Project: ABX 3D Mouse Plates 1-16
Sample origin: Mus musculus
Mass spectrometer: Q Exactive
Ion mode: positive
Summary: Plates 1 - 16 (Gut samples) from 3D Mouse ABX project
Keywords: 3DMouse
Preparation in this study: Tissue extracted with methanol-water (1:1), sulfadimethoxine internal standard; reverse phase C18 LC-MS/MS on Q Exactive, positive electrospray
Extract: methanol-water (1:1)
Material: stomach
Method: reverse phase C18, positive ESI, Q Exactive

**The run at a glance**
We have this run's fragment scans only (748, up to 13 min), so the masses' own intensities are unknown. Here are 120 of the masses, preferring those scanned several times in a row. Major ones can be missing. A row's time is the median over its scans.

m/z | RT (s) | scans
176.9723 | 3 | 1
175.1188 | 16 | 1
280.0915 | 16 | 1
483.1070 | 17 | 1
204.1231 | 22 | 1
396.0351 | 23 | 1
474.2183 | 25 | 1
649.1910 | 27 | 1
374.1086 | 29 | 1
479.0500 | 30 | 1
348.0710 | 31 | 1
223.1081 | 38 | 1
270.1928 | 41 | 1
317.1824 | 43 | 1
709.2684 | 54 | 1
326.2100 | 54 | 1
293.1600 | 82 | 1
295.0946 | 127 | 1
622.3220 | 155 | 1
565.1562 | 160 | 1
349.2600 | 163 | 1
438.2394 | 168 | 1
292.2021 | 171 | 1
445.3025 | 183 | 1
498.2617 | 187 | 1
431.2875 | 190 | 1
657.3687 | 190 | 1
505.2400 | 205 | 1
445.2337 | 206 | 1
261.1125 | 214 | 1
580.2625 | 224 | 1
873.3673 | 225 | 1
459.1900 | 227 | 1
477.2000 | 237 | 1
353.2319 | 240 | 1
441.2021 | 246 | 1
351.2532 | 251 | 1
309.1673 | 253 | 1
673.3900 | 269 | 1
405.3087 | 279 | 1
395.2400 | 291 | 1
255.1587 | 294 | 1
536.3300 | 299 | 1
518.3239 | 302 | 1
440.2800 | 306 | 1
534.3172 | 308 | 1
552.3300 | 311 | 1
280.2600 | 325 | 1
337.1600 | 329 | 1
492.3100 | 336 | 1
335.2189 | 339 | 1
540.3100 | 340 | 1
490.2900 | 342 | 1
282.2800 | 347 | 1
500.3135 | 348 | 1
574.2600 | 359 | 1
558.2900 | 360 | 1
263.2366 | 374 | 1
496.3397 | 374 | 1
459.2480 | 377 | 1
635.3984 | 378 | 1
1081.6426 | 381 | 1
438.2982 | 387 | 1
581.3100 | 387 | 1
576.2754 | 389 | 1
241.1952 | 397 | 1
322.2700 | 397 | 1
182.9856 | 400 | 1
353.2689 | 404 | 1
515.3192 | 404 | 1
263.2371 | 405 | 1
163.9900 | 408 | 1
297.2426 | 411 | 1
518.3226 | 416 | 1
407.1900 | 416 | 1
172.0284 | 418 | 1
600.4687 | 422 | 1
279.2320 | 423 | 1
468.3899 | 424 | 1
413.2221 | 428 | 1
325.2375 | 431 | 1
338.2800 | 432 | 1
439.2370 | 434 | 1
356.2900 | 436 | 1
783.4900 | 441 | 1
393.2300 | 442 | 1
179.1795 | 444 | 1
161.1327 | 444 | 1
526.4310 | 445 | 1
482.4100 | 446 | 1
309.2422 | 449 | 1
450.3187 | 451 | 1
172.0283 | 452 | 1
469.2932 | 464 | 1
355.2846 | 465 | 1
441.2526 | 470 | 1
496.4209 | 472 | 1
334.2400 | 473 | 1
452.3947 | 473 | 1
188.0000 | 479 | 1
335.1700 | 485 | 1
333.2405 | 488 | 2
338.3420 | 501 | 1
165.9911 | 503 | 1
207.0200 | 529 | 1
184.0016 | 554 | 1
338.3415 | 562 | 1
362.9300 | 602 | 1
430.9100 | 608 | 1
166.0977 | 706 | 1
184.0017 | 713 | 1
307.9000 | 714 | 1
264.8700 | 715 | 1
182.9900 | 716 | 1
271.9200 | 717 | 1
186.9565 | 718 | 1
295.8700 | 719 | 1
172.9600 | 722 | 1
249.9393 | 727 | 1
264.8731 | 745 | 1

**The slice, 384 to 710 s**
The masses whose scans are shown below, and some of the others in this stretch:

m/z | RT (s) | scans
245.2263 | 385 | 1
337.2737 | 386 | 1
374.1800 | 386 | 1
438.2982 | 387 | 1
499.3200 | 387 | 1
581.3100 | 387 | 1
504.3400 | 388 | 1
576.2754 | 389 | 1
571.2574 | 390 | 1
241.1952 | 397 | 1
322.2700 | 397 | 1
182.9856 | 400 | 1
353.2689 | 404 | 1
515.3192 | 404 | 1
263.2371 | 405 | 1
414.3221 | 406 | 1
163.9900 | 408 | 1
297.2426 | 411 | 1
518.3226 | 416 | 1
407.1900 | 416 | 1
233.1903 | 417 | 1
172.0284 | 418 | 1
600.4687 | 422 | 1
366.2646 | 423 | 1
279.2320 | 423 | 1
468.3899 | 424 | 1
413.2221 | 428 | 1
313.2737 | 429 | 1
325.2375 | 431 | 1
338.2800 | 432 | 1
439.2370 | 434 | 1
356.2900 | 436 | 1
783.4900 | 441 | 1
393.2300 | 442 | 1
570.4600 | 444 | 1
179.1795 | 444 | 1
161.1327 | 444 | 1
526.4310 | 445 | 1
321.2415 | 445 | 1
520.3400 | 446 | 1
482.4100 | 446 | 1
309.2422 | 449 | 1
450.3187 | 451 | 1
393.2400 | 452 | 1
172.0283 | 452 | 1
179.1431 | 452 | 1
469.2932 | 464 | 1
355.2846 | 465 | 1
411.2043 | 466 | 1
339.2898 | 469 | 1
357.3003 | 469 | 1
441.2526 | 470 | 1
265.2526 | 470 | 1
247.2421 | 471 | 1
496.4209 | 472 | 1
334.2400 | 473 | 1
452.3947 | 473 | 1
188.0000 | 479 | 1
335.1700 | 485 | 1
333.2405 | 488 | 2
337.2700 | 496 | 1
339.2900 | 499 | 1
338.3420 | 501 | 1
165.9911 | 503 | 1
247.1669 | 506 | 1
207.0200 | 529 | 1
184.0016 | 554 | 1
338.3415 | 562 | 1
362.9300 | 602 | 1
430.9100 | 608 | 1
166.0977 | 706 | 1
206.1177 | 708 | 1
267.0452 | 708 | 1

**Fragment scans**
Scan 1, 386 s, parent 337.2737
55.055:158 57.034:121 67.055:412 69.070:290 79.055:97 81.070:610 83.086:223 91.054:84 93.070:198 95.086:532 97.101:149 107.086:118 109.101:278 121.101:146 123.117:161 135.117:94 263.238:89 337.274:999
Likely the lipid MG 18:2 (C21H38O4, [M+H-H2O]+).
Annotated peaks:
337.274 precursor
263.238 C18H31O+ loss of C3H6O2
135.117 C10H15+
123.117 C9H15+
121.101 C9H13+
109.101 C8H13+
107.086 C8H11+
97.101 C7H13+
95.086 C7H11+
93.070 C7H9+
91.054 C7H7+
83.086 C6H11+
81.070 C6H9+
79.055 C6H7+
69.070 C5H9+
67.055 C5H7+
57.034 C3H5O+
55.055 C4H7+

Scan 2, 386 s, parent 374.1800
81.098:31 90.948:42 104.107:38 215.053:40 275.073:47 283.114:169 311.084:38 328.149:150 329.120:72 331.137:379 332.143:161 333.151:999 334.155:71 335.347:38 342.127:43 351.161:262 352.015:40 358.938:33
Reads as metal adduct ion.

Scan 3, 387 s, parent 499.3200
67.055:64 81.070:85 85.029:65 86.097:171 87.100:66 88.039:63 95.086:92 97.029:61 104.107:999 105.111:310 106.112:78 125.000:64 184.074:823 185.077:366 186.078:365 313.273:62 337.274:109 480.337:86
Small ions: 104.107 C5H14NO+, 97.029 C5H5O2+, 95.086 C7H11+, 88.039 C3H6NO2+, 86.097 C5H12N+, 85.029 C4H5O2+, 81.070 C6H9+, 67.055 C5H7+. Possible markers: 104.107 (choline).

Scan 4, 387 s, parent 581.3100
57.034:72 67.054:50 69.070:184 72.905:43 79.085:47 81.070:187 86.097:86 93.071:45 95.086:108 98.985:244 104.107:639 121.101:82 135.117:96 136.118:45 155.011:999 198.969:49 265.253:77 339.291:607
Tentatively the lipid LPI 18:1 (C27H51O12P, [M+H-H2O]+).
Annotated peaks:
339.291 C21H39O3+
265.253 C18H33O+
155.011 C3H8O5P+
135.117 C10H15+
121.101 C9H13+
98.985 H4O4P+
95.086 C7H11+
93.071 C7H9+
81.070 C6H9+
69.070 C5H9+
67.054 C5H7+
57.034 C3H5O+

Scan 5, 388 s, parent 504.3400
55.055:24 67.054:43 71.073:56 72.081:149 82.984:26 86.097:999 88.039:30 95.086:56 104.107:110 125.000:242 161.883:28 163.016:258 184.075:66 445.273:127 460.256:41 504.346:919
Tentatively the lipid LPC O-16:0 (C24H52NO6P, [M+Na]+). This scan alone may not settle the call.
Annotated peaks:
504.346 precursor
104.107 C5H14NO+
95.086 C7H11+
86.097 C5H12N+
72.081 C4H10N+
67.054 C5H7+

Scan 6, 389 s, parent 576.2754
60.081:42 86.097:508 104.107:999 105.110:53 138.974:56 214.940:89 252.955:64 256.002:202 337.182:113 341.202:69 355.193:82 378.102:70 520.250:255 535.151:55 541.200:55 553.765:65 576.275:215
Small ions: 104.107 C5H14NO+, 86.097 C5H12N+. Possible markers: 104.107 (choline), 86.097 (leucine or isoleucine immonium).

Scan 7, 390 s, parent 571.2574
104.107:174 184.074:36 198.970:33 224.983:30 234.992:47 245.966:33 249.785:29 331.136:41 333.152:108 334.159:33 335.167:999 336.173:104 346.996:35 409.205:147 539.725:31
Losses from the precursor: C6H10O5 to 409.205. Small ions: 104.107 C5H14NO+. Possible markers: 104.107 (choline).

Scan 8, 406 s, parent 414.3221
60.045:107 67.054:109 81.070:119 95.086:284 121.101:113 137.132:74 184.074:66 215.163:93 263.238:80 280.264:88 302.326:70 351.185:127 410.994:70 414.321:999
Ion formula probably C23H44NO5+. This scan alone may not settle the call.
Annotated peaks:
414.321 precursor
280.264 C18H34NO+
263.238 C18H31O+
137.132 C10H17+
121.101 C9H13+
95.086 C7H11+
81.070 C6H9+
67.054 C5H7+
60.045 C2H6NO+

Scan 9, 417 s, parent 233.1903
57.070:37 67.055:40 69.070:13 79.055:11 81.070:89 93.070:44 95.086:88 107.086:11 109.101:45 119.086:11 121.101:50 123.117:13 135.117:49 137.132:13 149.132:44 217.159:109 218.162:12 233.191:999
The ion is C16H25O+.
Chance of each structure for C16H24O [M+H]+:
1-(2,6,6-Trimethyl-2-cyclohexen-1-yl)-1,6-heptadien-3-one, C=CCCC(=O)C=CC1C(C)=CCCC1(C)C, p=0.07
2,6-ditert-butyl-4-ethenylphenol, C=Cc1cc(C(C)(C)C)c(O)c(C(C)(C)C)c1, p=0.05
something else, p=0.88
Annotated peaks:
233.191 precursor
217.159 C15H21O+ loss of CH4
149.132 C11H17+ loss of C5H8O
137.132 C10H17+ loss of C6H8O
135.117 C10H15+ loss of C6H10O
123.117 C9H15+
121.101 C9H13+
119.086 C9H11+
109.101 C8H13+
107.086 C8H11+
95.086 C7H11+
93.070 C7H9+
81.070 C6H9+
79.055 C6H7+
69.070 C5H9+
67.055 C5H7+
57.070 C4H9+

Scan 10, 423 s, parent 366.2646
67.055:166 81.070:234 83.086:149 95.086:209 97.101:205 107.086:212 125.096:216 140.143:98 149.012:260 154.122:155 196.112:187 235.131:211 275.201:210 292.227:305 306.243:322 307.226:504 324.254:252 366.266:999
The ion is C21H36NO4+.
Annotated peaks:
366.266 precursor
324.254 C19H34NO3+ loss of C2H2O
307.226 C19H31O3+ loss of C2H5NO
306.243 C19H32NO2+ loss of C2H4O2
292.227 C18H30NO2+ loss of C3H6O2
275.201 C18H27O2+ loss of C3H9NO2
196.112 C14H14N+
154.122 C9H16NO+
140.143 C9H18N+
125.096 C8H13O+
107.086 C8H11+
97.101 C7H13+
95.086 C7H11+
83.086 C6H11+
81.070 C6H9+
67.055 C5H7+

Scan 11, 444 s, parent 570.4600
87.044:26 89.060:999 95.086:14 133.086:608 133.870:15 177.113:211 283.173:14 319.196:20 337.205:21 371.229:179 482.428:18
Ion C29H64NO9+, likely [M+NH4]+ of C29H60O9; structure open.
Chance of each structure for C29H60O9 [M+NH4]+:
CCCCCCCCCCCC(C)OCCOCCOCCOCCOCCOCCOCCOCCO, p=0.26
CCCCCCCCCCCCCOCCOCCOCCOCCOCCOCCOCCOCCO, p=0.14
CCCCCCCCCCC(CC)OCCOCCOCCOCCOCCOCCOCCOCCO (in silico), p=0.04
CCCCCCC(CCCCCC)OCCOCCOCCOCCOCCOCCOCCOCCO (in silico), p=0.03
something else, p=0.53
Annotated peaks:
371.229 C16H35O9+
177.113 C8H17O4+
133.086 C6H13O3+
89.060 C4H9O2+

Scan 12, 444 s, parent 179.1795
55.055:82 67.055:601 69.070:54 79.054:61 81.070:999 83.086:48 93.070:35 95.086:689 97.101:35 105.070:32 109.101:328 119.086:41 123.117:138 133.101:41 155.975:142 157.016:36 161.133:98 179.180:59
The ion is C13H23+.
Annotated peaks:
179.180 precursor
123.117 C9H15+ loss of C4H8
109.101 C8H13+ loss of C5H10
95.086 C7H11+ loss of C6H12
83.086 C6H11+ loss of C7H12
81.070 C6H9+ loss of C7H14
79.054 C6H7+
69.070 C5H9+
67.055 C5H7+
55.055 C4H7+

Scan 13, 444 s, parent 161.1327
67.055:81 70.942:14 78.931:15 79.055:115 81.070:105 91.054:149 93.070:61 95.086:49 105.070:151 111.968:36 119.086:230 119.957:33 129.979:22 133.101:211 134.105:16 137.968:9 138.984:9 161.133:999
The ion is C12H17+.
Chance of each structure for C12H18O [M+H-H2O]+:
CC1(C)C2CC=C(C3(O)CC3)C1C2, p=0.13
2-ethenyl-6-ethylidenebicyclo[2.2.2]octan-2-ol, C=CC1(O)CC2CCC1C(=CC)C2, p=0.08
something else, p=0.79
Annotated peaks:
161.133 precursor
133.101 C10H13+ loss of C2H4
119.086 C9H11+ loss of C3H6
105.070 C8H9+ loss of C4H8
95.086 C7H11+ loss of C5H6
93.070 C7H9+ loss of C5H8
91.054 C7H7+ loss of C5H10
81.070 C6H9+ loss of C6H8
79.055 C6H7+ loss of C6H10
67.055 C5H7+ loss of C7H10

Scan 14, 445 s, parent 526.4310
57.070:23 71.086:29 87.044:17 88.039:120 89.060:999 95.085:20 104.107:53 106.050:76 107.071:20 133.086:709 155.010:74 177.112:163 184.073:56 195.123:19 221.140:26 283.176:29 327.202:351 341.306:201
Ion C27H60NO8+, likely [M+NH4]+ of C27H56O8; structure open.
Chance of each structure for C27H56O8 [M+NH4]+:
CCCCCCCCCCCCCOCCOCCOCCOCCOCCOCCOCCO, p=0.19
CCCCCCCCCCCC(C)OCCOCCOCCOCCOCCOCCOCCO (in silico), p=0.10
something else, p=0.71
Annotated peaks:
327.202 C14H31O8+

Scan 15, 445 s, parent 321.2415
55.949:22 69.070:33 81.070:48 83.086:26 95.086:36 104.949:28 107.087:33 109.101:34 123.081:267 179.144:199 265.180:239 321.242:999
The ion is C20H33O3+.
Annotated peaks:
321.242 precursor
265.180 C16H25O3+ loss of C4H8
179.144 C12H19O+
123.081 C8H11O+
109.101 C8H13+
107.087 C8H11+
95.086 C7H11+
83.086 C6H11+
81.070 C6H9+
69.070 C5H9+

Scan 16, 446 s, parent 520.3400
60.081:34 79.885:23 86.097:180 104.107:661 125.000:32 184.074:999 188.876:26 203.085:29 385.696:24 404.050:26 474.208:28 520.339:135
Fragments are those of a lysophosphatidylcholine. Mass fits LPC 18:2, C26H50NO7P, as [M+H]+. The chain is known only by its carbons and double bonds.
Annotated peaks:
520.339 precursor
184.074 C5H15NO4P+
104.107 C5H14NO+
86.097 C5H12N+

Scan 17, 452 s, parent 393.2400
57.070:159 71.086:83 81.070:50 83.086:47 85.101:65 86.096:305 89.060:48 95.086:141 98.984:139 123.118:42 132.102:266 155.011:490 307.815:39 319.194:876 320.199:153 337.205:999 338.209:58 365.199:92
Small ions: 95.086 C7H11+, 86.096 C5H12N+, 85.101 C6H13+, 71.086 C5H11+, 57.070 C4H9+. Possible markers: 86.096 (leucine or isoleucine immonium).

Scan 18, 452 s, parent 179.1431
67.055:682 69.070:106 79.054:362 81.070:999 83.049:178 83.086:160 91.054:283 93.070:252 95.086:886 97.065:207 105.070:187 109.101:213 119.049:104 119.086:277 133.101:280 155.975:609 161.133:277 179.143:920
The ion is C12H19O+.
Annotated peaks:
179.143 precursor
161.133 C12H17+ loss of H2O
133.101 C10H13+ loss of C2H6O
119.086 C9H11+ loss of C3H8O
109.101 C8H13+ loss of C4H6O
105.070 C8H9+ loss of C4H10O
97.065 C6H9O+ loss of C6H10
95.086 C7H11+ loss of C5H8O
93.070 C7H9+ loss of C5H10O
91.054 C7H7+ loss of C5H12O
83.086 C6H11+ loss of C6H8O
83.049 C5H7O+ loss of C7H12
81.070 C6H9+ loss of C6H10O
79.054 C6H7+
69.070 C5H9+
67.055 C5H7+

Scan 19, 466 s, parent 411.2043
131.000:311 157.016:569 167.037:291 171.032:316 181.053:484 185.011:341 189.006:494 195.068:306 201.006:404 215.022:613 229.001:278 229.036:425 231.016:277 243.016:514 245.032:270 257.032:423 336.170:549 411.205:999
Reads as metal adduct ion.

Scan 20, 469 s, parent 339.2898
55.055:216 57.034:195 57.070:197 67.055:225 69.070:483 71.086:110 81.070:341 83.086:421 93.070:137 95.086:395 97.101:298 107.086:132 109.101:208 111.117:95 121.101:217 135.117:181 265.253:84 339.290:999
The ion is C21H39O3+. Likely class: Glycerolipids.
Annotated peaks:
339.290 precursor
265.253 C18H33O+ loss of C3H6O2
135.117 C10H15+
121.101 C9H13+
111.117 C8H15+
109.101 C8H13+
107.086 C8H11+
97.101 C7H13+
95.086 C7H11+
93.070 C7H9+
83.086 C6H11+
81.070 C6H9+
71.086 C5H11+
69.070 C5H9+
67.055 C5H7+
57.070 C4H9+
57.034 C3H5O+
55.055 C4H7+

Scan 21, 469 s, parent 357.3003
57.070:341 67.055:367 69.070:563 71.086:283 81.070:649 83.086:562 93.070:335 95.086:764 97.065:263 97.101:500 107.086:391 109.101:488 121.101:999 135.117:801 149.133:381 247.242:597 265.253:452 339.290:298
Tentatively the lipid MG 18:1 (C21H40O4, [M+H]+).
Annotated peaks:
339.290 C21H39O3+ loss of H2O
265.253 C18H33O+ loss of C3H8O3
247.242 C18H31+
149.133 C11H17+
135.117 C10H15+
121.101 C9H13+
109.101 C8H13+
107.086 C8H11+
97.101 C7H13+
97.065 C6H9O+
95.086 C7H11+
93.070 C7H9+
83.086 C6H11+
81.070 C6H9+
71.086 C5H11+
69.070 C5H9+
67.055 C5H7+
57.070 C4H9+

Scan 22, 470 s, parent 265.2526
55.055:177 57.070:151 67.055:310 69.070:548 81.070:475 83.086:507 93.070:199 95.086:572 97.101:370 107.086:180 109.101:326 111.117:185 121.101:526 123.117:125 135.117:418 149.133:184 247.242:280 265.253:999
The ion is C18H33O+. Likely class: Fatty Acyls.
Annotated peaks:
265.253 precursor
247.242 C18H31+ loss of H2O
149.133 C11H17+
135.117 C10H15+
123.117 C9H15+
121.101 C9H13+
111.117 C8H15+
109.101 C8H13+
107.086 C8H11+
97.101 C7H13+
95.086 C7H11+
93.070 C7H9+
83.086 C6H11+
81.070 C6H9+
69.070 C5H9+
67.055 C5H7+
57.070 C4H9+
55.055 C4H7+

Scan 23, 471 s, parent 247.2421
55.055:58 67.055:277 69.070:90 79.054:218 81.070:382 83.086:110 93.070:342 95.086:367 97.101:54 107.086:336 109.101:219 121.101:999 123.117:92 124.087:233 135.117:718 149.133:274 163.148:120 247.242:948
The ion is C18H31+.
Annotated peaks:
247.242 precursor
163.148 C12H19+ loss of C6H12
149.133 C11H17+ loss of C7H14
135.117 C10H15+
123.117 C9H15+
121.101 C9H13+
109.101 C8H13+
107.086 C8H11+
97.101 C7H13+
95.086 C7H11+
93.070 C7H9+
83.086 C6H11+
81.070 C6H9+
79.054 C6H7+
69.070 C5H9+
67.055 C5H7+
55.055 C4H7+

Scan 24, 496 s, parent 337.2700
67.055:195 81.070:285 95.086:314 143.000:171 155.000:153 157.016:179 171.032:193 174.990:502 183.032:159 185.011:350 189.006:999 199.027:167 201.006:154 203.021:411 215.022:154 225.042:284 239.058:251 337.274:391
Small ions: 95.086 C7H11+, 81.070 C6H9+, 67.055 C5H7+.

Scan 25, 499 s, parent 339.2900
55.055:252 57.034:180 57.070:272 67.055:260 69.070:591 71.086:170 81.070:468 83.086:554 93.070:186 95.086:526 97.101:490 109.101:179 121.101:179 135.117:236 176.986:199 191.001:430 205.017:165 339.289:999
The ion is C21H39O3+. Likely class: Glycerolipids.
Annotated peaks:
339.289 precursor
135.117 C10H15+
121.101 C9H13+
109.101 C8H13+
97.101 C7H13+
95.086 C7H11+
93.070 C7H9+
83.086 C6H11+
81.070 C6H9+
71.086 C5H11+
69.070 C5H9+
67.055 C5H7+
57.070 C4H9+
57.034 C3H5O+
55.055 C4H7+

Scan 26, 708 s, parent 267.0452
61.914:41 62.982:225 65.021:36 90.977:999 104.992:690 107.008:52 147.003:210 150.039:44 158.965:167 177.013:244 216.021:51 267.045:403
Candidate ion formulas, none certain: C9H16O5PS+, score 0.27. Losses from the precursor: C6H10O5 to 104.992.

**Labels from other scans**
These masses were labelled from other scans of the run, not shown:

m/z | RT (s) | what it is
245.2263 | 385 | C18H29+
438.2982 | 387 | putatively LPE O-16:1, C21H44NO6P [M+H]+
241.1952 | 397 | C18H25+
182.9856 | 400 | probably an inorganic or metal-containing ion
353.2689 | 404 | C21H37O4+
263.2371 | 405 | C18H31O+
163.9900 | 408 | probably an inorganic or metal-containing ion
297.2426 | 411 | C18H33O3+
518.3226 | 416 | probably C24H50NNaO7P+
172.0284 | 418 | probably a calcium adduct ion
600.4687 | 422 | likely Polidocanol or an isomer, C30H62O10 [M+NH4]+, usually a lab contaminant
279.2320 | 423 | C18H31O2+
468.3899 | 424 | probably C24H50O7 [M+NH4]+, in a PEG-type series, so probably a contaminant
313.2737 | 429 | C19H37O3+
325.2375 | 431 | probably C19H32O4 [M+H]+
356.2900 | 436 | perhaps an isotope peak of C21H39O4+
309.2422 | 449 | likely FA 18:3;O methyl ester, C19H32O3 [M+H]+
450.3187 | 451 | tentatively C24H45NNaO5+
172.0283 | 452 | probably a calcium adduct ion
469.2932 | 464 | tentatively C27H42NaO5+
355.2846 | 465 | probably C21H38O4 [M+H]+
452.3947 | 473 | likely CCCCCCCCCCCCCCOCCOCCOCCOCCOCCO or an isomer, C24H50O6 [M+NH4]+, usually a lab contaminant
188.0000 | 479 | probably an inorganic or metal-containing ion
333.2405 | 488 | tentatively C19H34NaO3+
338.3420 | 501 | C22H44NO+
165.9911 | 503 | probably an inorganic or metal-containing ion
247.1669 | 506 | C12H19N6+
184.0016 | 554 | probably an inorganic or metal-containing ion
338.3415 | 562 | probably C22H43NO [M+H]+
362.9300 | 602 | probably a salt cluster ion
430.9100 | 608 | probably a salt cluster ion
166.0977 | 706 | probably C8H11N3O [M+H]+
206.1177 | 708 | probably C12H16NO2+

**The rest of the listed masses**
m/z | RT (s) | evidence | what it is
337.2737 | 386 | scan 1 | likely MG 18:2, C21H38O4 [M+H-H2O]+
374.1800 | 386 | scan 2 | probably a metal adduct ion
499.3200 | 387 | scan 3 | no label
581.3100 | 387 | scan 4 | tentatively LPI 18:1, C27H51O12P [M+H-H2O]+
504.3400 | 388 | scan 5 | tentatively LPC O-16:0, C24H52NO6P [M+Na]+
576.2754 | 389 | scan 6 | no label
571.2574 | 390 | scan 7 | no label
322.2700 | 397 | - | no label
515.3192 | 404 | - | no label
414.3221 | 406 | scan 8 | tentatively C23H44NO5+
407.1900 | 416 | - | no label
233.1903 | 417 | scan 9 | C16H25O+
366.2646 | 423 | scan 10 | C21H36NO4+
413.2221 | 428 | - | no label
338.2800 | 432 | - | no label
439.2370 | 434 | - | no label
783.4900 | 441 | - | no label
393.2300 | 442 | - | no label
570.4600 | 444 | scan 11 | probably C29H60O9 [M+NH4]+
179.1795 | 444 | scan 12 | C13H23+
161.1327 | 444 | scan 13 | C12H17+
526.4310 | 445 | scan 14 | probably C27H56O8 [M+NH4]+
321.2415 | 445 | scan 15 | C20H33O3+
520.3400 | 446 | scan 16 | LPC 18:2, C26H50NO7P [M+H]+
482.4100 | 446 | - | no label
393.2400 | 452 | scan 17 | no label
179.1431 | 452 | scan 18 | C12H19O+
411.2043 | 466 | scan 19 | probably a metal adduct ion
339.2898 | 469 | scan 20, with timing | probably [M+H-H2O]+ of the molecule that gives 357.3003 (tentatively MG 18:1)
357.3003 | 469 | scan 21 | tentatively MG 18:1, C21H40O4 [M+H]+
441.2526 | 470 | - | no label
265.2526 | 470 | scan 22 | C18H33O+
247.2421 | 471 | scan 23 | C18H31+
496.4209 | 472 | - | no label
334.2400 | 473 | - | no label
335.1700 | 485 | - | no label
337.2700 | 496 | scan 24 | no label
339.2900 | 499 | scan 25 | C21H39O3+
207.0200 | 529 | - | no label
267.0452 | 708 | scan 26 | no label

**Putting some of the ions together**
- At 469 s, 2 masses probably come from one molecule, tentatively MG 18:1 (C21H40O4): 357.3003 [M+H]+ and 339.2898 [M+H-H2O]+.